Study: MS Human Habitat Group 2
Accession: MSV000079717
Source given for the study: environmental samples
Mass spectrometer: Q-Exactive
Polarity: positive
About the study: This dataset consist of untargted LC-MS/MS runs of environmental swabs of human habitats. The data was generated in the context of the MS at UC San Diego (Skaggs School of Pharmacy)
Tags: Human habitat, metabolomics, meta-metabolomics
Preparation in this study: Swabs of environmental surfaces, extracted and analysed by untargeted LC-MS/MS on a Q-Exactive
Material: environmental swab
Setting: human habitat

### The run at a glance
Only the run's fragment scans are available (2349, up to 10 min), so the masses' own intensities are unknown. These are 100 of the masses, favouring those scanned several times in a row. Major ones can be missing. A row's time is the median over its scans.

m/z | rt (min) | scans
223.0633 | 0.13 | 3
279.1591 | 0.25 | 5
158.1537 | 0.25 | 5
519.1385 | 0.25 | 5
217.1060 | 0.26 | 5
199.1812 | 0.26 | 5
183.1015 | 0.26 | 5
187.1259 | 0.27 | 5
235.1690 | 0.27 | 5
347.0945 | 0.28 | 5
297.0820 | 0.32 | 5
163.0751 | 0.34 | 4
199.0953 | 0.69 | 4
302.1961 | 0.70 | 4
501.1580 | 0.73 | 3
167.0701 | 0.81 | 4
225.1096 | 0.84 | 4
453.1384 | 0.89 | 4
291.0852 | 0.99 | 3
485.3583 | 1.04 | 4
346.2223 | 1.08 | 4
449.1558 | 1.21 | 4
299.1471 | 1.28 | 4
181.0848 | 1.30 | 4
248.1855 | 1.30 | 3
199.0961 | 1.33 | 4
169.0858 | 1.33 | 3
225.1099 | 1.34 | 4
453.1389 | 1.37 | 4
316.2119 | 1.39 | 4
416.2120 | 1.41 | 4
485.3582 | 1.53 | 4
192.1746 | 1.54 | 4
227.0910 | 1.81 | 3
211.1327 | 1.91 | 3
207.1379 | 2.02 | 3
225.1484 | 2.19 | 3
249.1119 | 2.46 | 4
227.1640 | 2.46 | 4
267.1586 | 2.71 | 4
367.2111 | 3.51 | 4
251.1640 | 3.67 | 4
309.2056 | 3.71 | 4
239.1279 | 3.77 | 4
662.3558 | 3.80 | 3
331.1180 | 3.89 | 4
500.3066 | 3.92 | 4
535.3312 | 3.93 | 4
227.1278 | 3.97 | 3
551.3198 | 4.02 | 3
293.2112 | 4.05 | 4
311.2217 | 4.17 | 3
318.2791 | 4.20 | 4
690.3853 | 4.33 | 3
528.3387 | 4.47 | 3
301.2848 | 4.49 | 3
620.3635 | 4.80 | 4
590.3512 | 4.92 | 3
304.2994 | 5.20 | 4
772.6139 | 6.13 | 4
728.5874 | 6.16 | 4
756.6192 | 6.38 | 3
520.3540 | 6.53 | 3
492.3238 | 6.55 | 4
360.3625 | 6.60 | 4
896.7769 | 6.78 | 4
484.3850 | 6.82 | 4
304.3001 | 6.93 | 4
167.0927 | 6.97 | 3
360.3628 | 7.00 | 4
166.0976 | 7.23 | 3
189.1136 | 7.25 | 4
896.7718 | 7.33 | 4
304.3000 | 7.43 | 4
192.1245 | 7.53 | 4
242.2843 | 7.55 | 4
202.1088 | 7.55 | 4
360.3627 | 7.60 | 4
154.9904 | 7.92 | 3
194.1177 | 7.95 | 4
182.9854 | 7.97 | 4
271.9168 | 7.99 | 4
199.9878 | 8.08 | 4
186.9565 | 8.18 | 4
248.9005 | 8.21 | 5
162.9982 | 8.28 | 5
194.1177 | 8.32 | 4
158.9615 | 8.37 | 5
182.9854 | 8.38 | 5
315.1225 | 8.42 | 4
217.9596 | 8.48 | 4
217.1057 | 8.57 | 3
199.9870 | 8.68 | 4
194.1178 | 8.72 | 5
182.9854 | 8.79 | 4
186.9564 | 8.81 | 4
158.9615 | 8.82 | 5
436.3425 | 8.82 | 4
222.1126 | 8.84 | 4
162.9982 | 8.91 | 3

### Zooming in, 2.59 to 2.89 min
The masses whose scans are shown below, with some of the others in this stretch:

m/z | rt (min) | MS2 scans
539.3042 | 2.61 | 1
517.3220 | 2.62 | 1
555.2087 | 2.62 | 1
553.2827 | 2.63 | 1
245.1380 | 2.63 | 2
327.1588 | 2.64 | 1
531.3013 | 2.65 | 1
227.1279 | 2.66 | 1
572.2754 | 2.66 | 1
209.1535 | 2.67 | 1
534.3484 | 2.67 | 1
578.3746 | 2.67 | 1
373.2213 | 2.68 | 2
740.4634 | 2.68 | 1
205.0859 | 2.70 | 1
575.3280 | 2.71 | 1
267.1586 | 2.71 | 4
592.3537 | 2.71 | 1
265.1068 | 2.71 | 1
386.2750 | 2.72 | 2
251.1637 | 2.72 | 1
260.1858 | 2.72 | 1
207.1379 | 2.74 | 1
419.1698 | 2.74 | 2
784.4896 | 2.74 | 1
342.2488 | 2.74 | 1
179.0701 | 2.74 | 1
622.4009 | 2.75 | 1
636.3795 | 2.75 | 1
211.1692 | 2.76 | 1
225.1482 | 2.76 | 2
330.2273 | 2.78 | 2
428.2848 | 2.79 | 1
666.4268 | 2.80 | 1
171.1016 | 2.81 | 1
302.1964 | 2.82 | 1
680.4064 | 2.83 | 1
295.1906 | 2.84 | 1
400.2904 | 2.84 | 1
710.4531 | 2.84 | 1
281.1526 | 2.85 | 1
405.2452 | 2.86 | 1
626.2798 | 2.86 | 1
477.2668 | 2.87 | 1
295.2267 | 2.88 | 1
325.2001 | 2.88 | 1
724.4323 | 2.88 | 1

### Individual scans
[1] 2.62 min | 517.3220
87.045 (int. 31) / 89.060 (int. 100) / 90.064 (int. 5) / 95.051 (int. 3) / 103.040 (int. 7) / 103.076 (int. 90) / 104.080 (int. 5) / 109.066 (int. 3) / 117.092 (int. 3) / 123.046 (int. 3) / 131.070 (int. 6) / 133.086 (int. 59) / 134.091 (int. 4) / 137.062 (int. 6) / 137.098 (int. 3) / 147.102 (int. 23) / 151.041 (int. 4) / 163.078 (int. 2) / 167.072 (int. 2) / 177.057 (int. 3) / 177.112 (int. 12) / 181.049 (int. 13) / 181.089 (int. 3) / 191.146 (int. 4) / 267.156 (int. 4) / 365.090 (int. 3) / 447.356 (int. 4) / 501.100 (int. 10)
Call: Tentatively COCCOCCOCCOCCOCCOCCOCCOCCOCCOCCOCCO (C23H48O12, [M+H]+). Class: Organooxygen compounds.
Peak assignments:
87.045 C4H7O2+
89.060 C4H9O2+
103.040 C4H7O3+
103.076 C5H11O2+
131.070 C6H11O3+
147.102 C7H15O3+
177.112 C8H17O4+
181.049 C9H9O4+
Structure candidates for C23H48O12 [M+H]+, most likely first:
COCCOCCOCCOCCOCCOCCOCCOCCOCCOCCOCCO (68%)
something else (32%)

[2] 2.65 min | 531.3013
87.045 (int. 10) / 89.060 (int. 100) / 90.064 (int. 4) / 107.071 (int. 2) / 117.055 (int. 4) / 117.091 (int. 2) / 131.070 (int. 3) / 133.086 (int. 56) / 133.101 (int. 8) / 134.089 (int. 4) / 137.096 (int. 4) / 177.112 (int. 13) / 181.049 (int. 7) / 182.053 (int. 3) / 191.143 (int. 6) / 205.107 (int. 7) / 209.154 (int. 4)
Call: Tentative composition C23H47O13+.
Peak assignments:
87.045 C4H7O2+
89.060 C4H9O2+
137.096 C9H13O+
177.112 C8H17O4+
181.049 C9H9O4+
191.143 C13H19O+
205.107 C9H17O5+

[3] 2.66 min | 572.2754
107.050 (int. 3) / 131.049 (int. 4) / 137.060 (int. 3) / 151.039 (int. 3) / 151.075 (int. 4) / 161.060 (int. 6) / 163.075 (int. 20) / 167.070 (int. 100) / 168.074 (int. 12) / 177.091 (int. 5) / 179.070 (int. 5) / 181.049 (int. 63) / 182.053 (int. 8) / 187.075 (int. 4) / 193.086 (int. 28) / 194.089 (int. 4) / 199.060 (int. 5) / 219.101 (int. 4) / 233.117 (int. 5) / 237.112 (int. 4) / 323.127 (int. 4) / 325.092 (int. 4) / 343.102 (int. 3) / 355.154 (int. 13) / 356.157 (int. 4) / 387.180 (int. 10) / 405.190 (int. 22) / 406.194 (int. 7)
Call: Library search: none. Tentative formulas, best first: C33H38N3O6+, score 0.13.

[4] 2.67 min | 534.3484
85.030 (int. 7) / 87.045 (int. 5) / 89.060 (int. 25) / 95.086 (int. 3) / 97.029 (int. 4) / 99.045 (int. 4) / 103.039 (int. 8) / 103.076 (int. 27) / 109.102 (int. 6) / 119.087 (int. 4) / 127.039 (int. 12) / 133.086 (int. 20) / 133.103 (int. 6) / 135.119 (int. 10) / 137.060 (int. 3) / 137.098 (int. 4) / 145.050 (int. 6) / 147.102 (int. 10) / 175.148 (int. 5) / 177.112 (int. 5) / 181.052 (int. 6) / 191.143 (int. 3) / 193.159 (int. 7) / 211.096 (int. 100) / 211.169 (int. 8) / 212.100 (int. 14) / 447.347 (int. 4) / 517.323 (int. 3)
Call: Appears at about the same time as scan 1, and together they fit one molecule, C23H48O12, as [M+H]+ there and [M+NH4]+ here. Tentatively COCCOCCOCCOCCOCCOCCOCCOCCOCCOCCOCCO or a related isomer (C23H48O12, [M+NH4]+). Class: Organooxygen compounds.
Peak assignments:
87.045 C4H7O2+
89.060 C4H9O2+
99.045 C5H7O2+
103.039 C4H7O3+
103.076 C5H11O2+
109.102 C8H13+
127.039 C6H7O3+
145.050 C6H9O4+
147.102 C7H15O3+
175.148 C13H19+
177.112 C8H17O4+
193.159 C13H21O+
211.096 C11H15O4+
211.169 C13H23O2+
Structure candidates for C23H48O12 [M+NH4]+, most likely first:
COCCOCCOCCOCCOCCOCCOCCOCCOCCOCCOCCO (41%)
something else (59%)

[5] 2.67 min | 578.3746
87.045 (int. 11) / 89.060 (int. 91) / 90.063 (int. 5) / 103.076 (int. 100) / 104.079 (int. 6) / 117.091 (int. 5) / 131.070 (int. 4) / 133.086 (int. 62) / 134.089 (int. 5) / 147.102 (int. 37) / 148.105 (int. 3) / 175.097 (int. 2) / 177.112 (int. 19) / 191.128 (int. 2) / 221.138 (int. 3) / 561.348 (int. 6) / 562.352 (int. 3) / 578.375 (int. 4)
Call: Likely COCCOCCOCCOCCOCCOCCOCCOCCOCCOCCOCCOCCO (C25H52O13, [M+NH4]+). Class: Organooxygen compounds.
Peak assignments:
87.045 C4H7O2+
89.060 C4H9O2+
103.076 C5H11O2+
117.091 C6H13O2+
147.102 C7H15O3+
177.112 C8H17O4+
561.348 C25H53O13+
578.375 C25H56NO13+ (precursor)
Structure candidates for C25H52O13 [M+NH4]+, most likely first:
COCCOCCOCCOCCOCCOCCOCCOCCOCCOCCOCCOCCO (70%)
something else (30%)

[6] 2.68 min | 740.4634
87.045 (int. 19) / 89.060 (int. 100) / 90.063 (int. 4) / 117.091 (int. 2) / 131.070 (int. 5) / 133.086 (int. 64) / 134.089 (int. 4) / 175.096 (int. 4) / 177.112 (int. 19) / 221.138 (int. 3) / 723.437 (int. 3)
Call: Likely HO-PEG16-OH, OCCOCCOCCOCCOCCOCCOCCOCCOCCOCCOCCOCCOCCOCCOCCOCCO (C32H66O17, [M+NH4]+). Class: Organooxygen compounds.
Peak assignments:
87.045 C4H7O2+
89.060 C4H9O2+
131.070 C6H11O3+
177.112 C8H17O4+
Structure candidates for C32H66O17 [M+NH4]+, most likely first:
HO-PEG16-OH, OCCOCCOCCOCCOCCOCCOCCOCCOCCOCCOCCOCCOCCOCCOCCOCCO (84%)
something else (16%)

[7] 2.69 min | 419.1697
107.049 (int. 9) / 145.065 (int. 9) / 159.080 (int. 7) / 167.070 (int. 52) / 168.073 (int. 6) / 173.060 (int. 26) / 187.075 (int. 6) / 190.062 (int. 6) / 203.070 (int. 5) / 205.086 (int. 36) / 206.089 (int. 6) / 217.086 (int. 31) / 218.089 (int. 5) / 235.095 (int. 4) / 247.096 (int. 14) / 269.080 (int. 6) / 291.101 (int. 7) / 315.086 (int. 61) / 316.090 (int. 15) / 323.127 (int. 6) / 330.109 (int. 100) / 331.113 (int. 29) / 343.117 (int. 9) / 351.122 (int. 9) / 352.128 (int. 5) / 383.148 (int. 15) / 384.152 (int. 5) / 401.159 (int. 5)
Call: Likely syringaresinol, COc1cc(C2OCC3C(c4cc(OC)c(O)c(OC)c4)OCC23)cc(OC)c1O or a close isomer (C22H26O8, [M+H]+).
Peak assignments:
107.049 C7H7O+
145.065 C10H9O+
159.080 C11H11O+
167.070 C9H11O3+
173.060 C11H9O2+
187.075 C12H11O2+
203.070 C12H11O3+
205.086 C12H13O3+
217.086 C13H13O3+
247.096 C14H15O4+
269.080 C16H13O4+
291.101 C19H15O3+
315.086 C17H15O6+
323.127 C20H19O4+
330.109 C18H18O6+•
343.117 C19H19O6+
351.122 C21H19O5+
383.148 C22H23O6+
401.159 C22H25O7+
Structure candidates for C22H26O8 [M+H]+, most likely first:
syringaresinol, COc1cc(C2OCC3C(c4cc(OC)c(O)c(OC)c4)OCC23)cc(OC)c1O (46%)
something else (54%)

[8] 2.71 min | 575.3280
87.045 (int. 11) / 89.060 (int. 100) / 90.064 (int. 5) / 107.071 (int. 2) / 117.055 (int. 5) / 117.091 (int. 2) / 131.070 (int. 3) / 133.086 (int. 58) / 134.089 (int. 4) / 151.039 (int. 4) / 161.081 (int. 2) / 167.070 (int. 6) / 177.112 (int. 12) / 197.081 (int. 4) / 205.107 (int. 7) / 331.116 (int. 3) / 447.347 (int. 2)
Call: Tentative composition C25H51O14+. Another ion of the same compound would help confirm this.
Peak assignments:
87.045 C4H7O2+
89.060 C4H9O2+
117.055 C5H9O3+
151.039 C8H7O3+
167.070 C9H11O3+
177.112 C8H17O4+
205.107 C9H17O5+

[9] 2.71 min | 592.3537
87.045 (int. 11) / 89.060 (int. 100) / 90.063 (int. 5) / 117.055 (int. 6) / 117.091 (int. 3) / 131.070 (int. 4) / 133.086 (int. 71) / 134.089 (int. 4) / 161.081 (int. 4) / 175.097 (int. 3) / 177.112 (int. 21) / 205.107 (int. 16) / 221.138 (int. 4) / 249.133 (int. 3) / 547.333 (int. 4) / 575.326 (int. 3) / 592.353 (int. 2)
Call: C25H54NO14+; most likely C25H50O14 as [M+NH4]+. No structure assigned. Class: Carboxylic acids and derivatives.
Peak assignments:
87.045 C4H7O2+
89.060 C4H9O2+
117.055 C5H9O3+
177.112 C8H17O4+
205.107 C9H17O5+
221.138 C10H21O5+
547.333 C24H51O13+
592.353 C25H54NO14+ (precursor)
Structure candidates for C25H50O14 [M+NH4]+, most likely first:
O=C(O)CCOCCOCCOCCOCCOCCOCCOCCOCCOCCOCCOCCO (13%)
O=COCCOCCOCCOCCOCCOCCOCCOCCOCCOCCOCCOCCO (in silico) (12%)
COC(=O)COCCOCCOCCOCCOCCOCCOCCOCCOCCOCCOCCO (9%)
something else (66%)

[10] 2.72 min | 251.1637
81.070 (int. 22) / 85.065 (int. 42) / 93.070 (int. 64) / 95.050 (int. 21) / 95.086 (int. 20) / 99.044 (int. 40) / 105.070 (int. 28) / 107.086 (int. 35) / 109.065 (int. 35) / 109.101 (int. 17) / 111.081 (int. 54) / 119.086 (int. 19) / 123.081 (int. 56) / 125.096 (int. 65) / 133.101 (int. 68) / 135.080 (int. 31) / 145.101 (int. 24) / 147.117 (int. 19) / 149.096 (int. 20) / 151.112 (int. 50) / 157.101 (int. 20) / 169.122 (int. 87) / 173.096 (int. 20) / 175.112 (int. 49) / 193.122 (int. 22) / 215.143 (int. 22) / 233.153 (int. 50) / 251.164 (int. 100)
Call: The ion is C15H23O3+.
Peak assignments:
81.070 C6H9+
85.065 C5H9O+
93.070 C7H9+
95.050 C6H7O+
95.086 C7H11+
99.044 C5H7O2+
105.070 C8H9+
107.086 C8H11+
109.065 C7H9O+
109.101 C8H13+
111.081 C7H11O+
119.086 C9H11+
123.081 C8H11O+
125.096 C8H13O+
135.080 C9H11O+
145.101 C11H13+
147.117 C11H15+
149.096 C10H13O+
151.112 C10H15O+
157.101 C12H13+
169.122 C10H17O2+
173.096 C12H13O+
175.112 C12H15O+
193.122 C12H17O2+
215.143 C15H19O+
233.153 C15H21O2+
251.164 C15H23O3+ (precursor)

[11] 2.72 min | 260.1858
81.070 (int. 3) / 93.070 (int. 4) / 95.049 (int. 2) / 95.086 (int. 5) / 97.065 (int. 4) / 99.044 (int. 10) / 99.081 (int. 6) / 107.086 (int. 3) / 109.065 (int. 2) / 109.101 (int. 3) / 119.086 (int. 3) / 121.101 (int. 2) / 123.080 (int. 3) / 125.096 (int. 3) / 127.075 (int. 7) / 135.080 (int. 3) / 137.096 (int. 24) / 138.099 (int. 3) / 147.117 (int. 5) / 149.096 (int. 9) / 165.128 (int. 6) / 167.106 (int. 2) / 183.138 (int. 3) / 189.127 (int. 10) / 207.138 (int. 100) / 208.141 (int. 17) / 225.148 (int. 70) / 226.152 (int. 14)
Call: C13H26NO4+; most likely C13H22O4 as [M+NH4]+. No structure assigned.
Peak assignments:
95.086 C7H11+
99.044 C5H7O2+
99.081 C6H11O+
127.075 C7H11O2+
137.096 C9H13O+
147.117 C11H15+
149.096 C10H13O+
165.128 C11H17O+
189.127 C13H17O+
207.138 C13H19O2+
225.148 C13H21O3+

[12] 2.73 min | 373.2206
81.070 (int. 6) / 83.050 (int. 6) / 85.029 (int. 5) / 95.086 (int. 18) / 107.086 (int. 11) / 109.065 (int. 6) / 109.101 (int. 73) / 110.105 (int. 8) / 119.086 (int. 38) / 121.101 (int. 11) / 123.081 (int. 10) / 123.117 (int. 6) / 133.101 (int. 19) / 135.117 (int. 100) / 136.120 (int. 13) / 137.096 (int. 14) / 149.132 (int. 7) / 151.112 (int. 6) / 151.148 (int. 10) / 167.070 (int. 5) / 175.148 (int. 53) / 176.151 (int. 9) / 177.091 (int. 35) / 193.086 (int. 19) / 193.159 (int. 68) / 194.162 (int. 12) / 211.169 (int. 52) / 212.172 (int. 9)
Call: C19H33O7+; most likely C19H32O7 as [M+H]+. No structure assigned. Class: Fatty Acyls.
Peak assignments:
81.070 C6H9+
83.050 C5H7O+
85.029 C4H5O2+
95.086 C7H11+
107.086 C8H11+
109.065 C7H9O+
109.101 C8H13+
119.086 C9H11+
121.101 C9H13+
123.081 C8H11O+
123.117 C9H15+
135.117 C10H15+
137.096 C9H13O+
149.132 C11H17+
151.112 C10H15O+
151.148 C11H19+
167.070 C9H11O3+
175.148 C13H19+
177.091 C11H13O2+
193.086 C11H13O3+
193.159 C13H21O+
211.169 C13H23O2+
Structure candidates for C19H32O7 [M+H]+, most likely first:
CC1=CC(=O)CC(C)(C)C1CCC(C)OC1OC(CO)C(O)C(O)C1O (12%)
something else (88%)

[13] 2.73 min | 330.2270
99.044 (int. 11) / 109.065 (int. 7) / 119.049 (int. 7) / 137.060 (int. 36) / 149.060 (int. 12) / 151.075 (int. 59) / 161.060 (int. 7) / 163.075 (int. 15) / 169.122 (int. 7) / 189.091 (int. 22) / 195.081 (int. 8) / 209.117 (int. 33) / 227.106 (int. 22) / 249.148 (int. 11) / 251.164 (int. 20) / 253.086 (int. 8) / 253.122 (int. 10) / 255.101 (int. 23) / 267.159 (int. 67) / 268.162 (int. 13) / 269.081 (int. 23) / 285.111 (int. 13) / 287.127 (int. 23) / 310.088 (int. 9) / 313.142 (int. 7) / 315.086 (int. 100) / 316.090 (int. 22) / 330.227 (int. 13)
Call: C17H32NO5+; most likely C17H28O5 as [M+NH4]+. No structure assigned.

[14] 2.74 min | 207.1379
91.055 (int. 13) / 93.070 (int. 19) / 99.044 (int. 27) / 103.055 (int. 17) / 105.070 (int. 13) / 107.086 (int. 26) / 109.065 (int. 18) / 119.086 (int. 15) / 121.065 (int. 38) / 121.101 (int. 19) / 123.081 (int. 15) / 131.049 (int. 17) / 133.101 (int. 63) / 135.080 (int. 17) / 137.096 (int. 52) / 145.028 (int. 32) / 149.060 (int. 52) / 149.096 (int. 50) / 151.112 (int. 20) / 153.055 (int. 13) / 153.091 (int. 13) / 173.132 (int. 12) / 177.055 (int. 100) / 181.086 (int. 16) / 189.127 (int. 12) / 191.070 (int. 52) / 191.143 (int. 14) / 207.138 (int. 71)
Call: Elutes with scan 11, and together they fit one molecule, C13H22O4, as [M+NH4]+ there and [M+H-2H2O]+ here. The ion is then C13H19O2+.
Peak assignments:
91.055 C7H7+
93.070 C7H9+
99.044 C5H7O2+
103.055 C8H7+
105.070 C8H9+
107.086 C8H11+
109.065 C7H9O+
119.086 C9H11+
121.065 C8H9O+
121.101 C9H13+
123.081 C8H11O+
135.080 C9H11O+
137.096 C9H13O+
149.060 C9H9O2+
149.096 C10H13O+
151.112 C10H15O+
153.091 C9H13O2+
189.127 C13H17O+
207.138 C13H19O2+ (precursor)

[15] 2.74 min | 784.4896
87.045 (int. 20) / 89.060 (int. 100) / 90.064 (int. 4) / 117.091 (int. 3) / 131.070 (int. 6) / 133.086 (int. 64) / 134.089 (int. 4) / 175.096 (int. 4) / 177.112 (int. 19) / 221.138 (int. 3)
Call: Likely HO-PEG17-OH, OCCOCCOCCOCCOCCOCCOCCOCCOCCOCCOCCOCCOCCOCCOCCOCCOCCO (C34H70O18, [M+NH4]+). Class: Organooxygen compounds.
Peak assignments:
87.045 C4H7O2+
89.060 C4H9O2+
131.070 C6H11O3+
177.112 C8H17O4+
Structure candidates for C34H70O18 [M+NH4]+, most likely first:
HO-PEG17-OH, OCCOCCOCCOCCOCCOCCOCCOCCOCCOCCOCCOCCOCCOCCOCCOCCOCCO (87%)
something else (13%)

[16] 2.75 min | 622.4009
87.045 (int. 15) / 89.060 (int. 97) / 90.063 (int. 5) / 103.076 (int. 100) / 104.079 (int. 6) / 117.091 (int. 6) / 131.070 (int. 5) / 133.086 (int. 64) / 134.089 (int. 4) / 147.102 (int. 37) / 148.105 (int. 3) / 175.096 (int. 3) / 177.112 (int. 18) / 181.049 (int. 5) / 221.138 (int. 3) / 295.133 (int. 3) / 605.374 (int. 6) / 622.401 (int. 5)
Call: Tentatively COCCOCCOCCOCCOCCOCCOCCOCCOCCOCCOCCOCCOCCO (C27H56O14, [M+NH4]+). Class: Organooxygen compounds.
Peak assignments:
87.045 C4H7O2+
89.060 C4H9O2+
103.076 C5H11O2+
117.091 C6H13O2+
131.070 C6H11O3+
147.102 C7H15O3+
177.112 C8H17O4+
181.049 C9H9O4+
605.374 C27H57O14+
622.401 C27H60NO14+ (precursor)
Structure candidates for C27H56O14 [M+NH4]+, most likely first:
COCCOCCOCCOCCOCCOCCOCCOCCOCCOCCOCCOCCOCCO (65%)
something else (35%)

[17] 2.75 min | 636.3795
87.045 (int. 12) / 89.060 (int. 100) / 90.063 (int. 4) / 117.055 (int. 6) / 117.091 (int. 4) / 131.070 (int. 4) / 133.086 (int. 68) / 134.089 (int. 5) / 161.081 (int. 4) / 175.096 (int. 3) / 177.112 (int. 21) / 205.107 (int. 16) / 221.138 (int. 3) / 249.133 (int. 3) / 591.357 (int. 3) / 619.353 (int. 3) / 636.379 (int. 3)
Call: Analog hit: HO-PEG13-OH | OCCOCCOCCOCCOCCOCCOCCOCCOCCOCCOCCOCCOCCO | [M+NH4]+ | delta +27.9949 | +CO. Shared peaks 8, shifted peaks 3. So [M+NH4]+ of C27H54O15. The scaffold is a hypothesis.
Peak assignments:
87.045 C4H7O2+
89.060 C4H9O2+
117.055 C5H9O3+
117.091 C6H13O2+
161.081 C7H13O4+
177.112 C8H17O4+
205.107 C9H17O5+
221.138 C10H21O5+
249.133 C11H21O6+
636.379 C27H58NO15+ (precursor)

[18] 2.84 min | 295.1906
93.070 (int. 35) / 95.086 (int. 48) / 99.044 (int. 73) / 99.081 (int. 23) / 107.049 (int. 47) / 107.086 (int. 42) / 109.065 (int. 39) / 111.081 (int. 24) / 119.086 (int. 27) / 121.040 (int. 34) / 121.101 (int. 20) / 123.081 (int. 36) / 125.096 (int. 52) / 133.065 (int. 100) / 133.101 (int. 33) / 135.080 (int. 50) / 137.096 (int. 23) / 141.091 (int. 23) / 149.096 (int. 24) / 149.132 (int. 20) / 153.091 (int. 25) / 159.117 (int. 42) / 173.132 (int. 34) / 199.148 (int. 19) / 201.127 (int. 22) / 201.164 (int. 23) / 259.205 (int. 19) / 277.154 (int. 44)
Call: The ion is C17H27O4+.
Peak assignments:
93.070 C7H9+
95.086 C7H11+
99.044 C5H7O2+
99.081 C6H11O+
107.049 C7H7O+
107.086 C8H11+
109.065 C7H9O+
111.081 C7H11O+
119.086 C9H11+
121.101 C9H13+
123.081 C8H11O+
125.096 C8H13O+
133.065 C9H9O+
135.080 C9H11O+
137.096 C9H13O+
141.091 C8H13O2+
149.096 C10H13O+
149.132 C11H17+
153.091 C9H13O2+
159.117 C12H15+
173.132 C13H17+
199.148 C15H19+
201.127 C14H17O+
201.164 C15H21+

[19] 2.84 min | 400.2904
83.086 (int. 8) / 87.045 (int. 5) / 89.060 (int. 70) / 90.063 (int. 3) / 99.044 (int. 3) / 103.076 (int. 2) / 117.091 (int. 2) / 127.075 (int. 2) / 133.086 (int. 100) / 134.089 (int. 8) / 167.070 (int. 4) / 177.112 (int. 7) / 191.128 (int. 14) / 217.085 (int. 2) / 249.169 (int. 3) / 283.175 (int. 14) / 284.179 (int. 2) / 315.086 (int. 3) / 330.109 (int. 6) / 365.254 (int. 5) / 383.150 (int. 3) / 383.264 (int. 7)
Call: C18H42NO8+; most likely C18H38O8 as [M+NH4]+. No structure assigned. Class: Organooxygen compounds.
Peak assignments:
83.086 C6H11+
87.045 C4H7O2+
89.060 C4H9O2+
167.070 C9H11O3+
177.112 C8H17O4+
191.128 C9H19O4+
283.175 C12H27O7+
365.254 C18H37O7+
383.264 C18H39O8+

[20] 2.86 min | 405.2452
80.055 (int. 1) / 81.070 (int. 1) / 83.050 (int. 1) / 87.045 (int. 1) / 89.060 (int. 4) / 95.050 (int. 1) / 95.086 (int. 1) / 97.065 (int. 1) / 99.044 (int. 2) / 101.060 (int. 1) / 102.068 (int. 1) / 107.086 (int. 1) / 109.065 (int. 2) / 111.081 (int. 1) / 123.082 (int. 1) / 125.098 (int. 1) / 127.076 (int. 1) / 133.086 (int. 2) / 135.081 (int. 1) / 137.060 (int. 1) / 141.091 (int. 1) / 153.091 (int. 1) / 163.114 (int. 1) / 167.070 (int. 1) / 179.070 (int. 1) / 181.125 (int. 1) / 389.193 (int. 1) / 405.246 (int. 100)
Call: Comes out with scan 19, and the two masses fit one molecule, C18H38O8, as [M+NH4]+ there and [M+Na]+ here. So this ion is probably C18H38NaO8+.
Peak assignments:
81.070 C6H9+
83.050 C5H7O+
87.045 C4H7O2+
89.060 C4H9O2+
95.050 C6H7O+
95.086 C7H11+
97.065 C6H9O+
99.044 C5H7O2+
101.060 C5H9O2+
107.086 C8H11+
109.065 C7H9O+
111.081 C7H11O+
127.076 C7H11O2+
135.081 C9H11O+
137.060 C8H9O2+
141.091 C8H13O2+
153.091 C9H13O2+
167.070 C9H11O3+
179.070 C10H11O3+
405.246 C18H38NaO8+ (precursor)

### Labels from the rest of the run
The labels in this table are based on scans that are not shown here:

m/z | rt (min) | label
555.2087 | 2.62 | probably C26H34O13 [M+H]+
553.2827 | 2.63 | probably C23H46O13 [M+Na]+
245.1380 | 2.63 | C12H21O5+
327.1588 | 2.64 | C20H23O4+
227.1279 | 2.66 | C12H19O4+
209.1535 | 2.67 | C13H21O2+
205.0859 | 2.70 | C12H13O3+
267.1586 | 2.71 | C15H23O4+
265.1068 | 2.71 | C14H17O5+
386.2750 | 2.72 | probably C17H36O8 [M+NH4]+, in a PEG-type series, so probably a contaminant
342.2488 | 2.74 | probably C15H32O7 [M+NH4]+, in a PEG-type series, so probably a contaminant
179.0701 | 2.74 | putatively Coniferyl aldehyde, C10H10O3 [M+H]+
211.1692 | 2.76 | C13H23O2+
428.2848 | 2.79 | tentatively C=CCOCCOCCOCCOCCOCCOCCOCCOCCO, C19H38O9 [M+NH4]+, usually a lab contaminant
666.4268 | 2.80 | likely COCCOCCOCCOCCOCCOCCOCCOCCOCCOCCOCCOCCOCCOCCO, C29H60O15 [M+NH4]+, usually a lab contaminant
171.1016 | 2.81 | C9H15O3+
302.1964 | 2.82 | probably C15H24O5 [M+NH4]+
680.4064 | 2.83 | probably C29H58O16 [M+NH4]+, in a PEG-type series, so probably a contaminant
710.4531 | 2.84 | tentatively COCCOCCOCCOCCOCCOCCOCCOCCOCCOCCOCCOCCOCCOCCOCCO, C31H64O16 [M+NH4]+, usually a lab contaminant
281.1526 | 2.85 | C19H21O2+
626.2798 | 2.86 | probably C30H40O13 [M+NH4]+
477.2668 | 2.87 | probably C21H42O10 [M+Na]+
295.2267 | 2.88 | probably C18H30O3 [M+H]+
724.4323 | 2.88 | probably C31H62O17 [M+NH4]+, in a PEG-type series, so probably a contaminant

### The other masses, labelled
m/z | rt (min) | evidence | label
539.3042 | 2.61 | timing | probably [M+Na]+ of the molecule that gives 517.3220 (tentatively COCCOCCOCCOCCOCCOCCOCCOCCOCCOCCOCCO), usually a lab contaminant
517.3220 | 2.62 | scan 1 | tentatively COCCOCCOCCOCCOCCOCCOCCOCCOCCOCCOCCO, C23H48O12 [M+H]+, usually a lab contaminant
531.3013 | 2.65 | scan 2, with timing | probably [M+H]+ of the molecule that gives 553.2827 (C23H46O13)
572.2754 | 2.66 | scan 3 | no label
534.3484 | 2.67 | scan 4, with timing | probably [M+NH4]+ of the molecule that gives 517.3220 (tentatively COCCOCCOCCOCCOCCOCCOCCOCCOCCOCCOCCO), usually a lab contaminant
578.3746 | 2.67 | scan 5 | likely COCCOCCOCCOCCOCCOCCOCCOCCOCCOCCOCCOCCO, C25H52O13 [M+NH4]+, usually a lab contaminant
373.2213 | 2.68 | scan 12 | probably C19H32O7 [M+H]+
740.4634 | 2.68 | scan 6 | likely HO-PEG16-OH, C32H66O17 [M+NH4]+, usually a lab contaminant
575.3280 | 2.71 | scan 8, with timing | probably [M+H]+ of the molecule that gives 592.3537 (C25H50O14), in a PEG-type series, so probably a contaminant
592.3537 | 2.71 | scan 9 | probably C25H50O14 [M+NH4]+, in a PEG-type series, so probably a contaminant
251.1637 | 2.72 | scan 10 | C15H23O3+
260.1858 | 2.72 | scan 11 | probably C13H22O4 [M+NH4]+
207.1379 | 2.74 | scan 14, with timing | probably [M+H-2H2O]+ of the molecule that gives 260.1858 (C13H22O4)
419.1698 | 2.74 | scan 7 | likely syringaresinol or an isomer, C22H26O8 [M+H]+
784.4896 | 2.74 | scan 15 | likely HO-PEG17-OH, C34H70O18 [M+NH4]+, usually a lab contaminant
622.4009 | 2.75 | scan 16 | tentatively COCCOCCOCCOCCOCCOCCOCCOCCOCCOCCOCCOCCOCCO, C27H56O14 [M+NH4]+, usually a lab contaminant
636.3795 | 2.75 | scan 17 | probably C27H54O15 [M+NH4]+, in a PEG-type series, so probably a contaminant
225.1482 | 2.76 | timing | probably [M+H-H2O]+ of the molecule that gives 260.1858 (C13H22O4)
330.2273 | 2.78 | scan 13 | probably C17H28O5 [M+NH4]+
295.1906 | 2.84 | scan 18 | C17H27O4+
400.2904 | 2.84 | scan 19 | probably C18H38O8 [M+NH4]+, in a PEG-type series, so probably a contaminant
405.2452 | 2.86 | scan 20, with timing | probably [M+Na]+ of the molecule that gives 400.2904 (C18H38O8), in a PEG-type series, so probably a contaminant
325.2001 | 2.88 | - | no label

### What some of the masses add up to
- At 2.62 min, 3 masses probably come from one molecule, tentatively COCCOCCOCCOCCOCCOCCOCCOCCOCCOCCOCCO (C23H48O12), usually a lab contaminant: 517.3220 [M+H]+, 539.3042 [M+Na]+ and 534.3484 [M+NH4]+.
- At 2.63 min, 2 masses probably come from one molecule, C23H46O13: 553.2827 [M+Na]+ and 531.3013 [M+H]+.
- At 2.71 min, 2 masses probably come from one molecule, C25H50O14, in a PEG-type series, so probably a contaminant: 592.3537 [M+NH4]+ and 575.3280 [M+H]+.
- At 2.72 min, 3 masses probably come from one molecule, C13H22O4: 260.1858 [M+NH4]+, 225.1482 [M+H-H2O]+ and 207.1379 [M+H-2H2O]+.
- At 2.84 min, 2 masses probably come from one molecule, C18H38O8, in a PEG-type series, so probably a contaminant: 400.2904 [M+NH4]+ and 405.2452 [M+Na]+.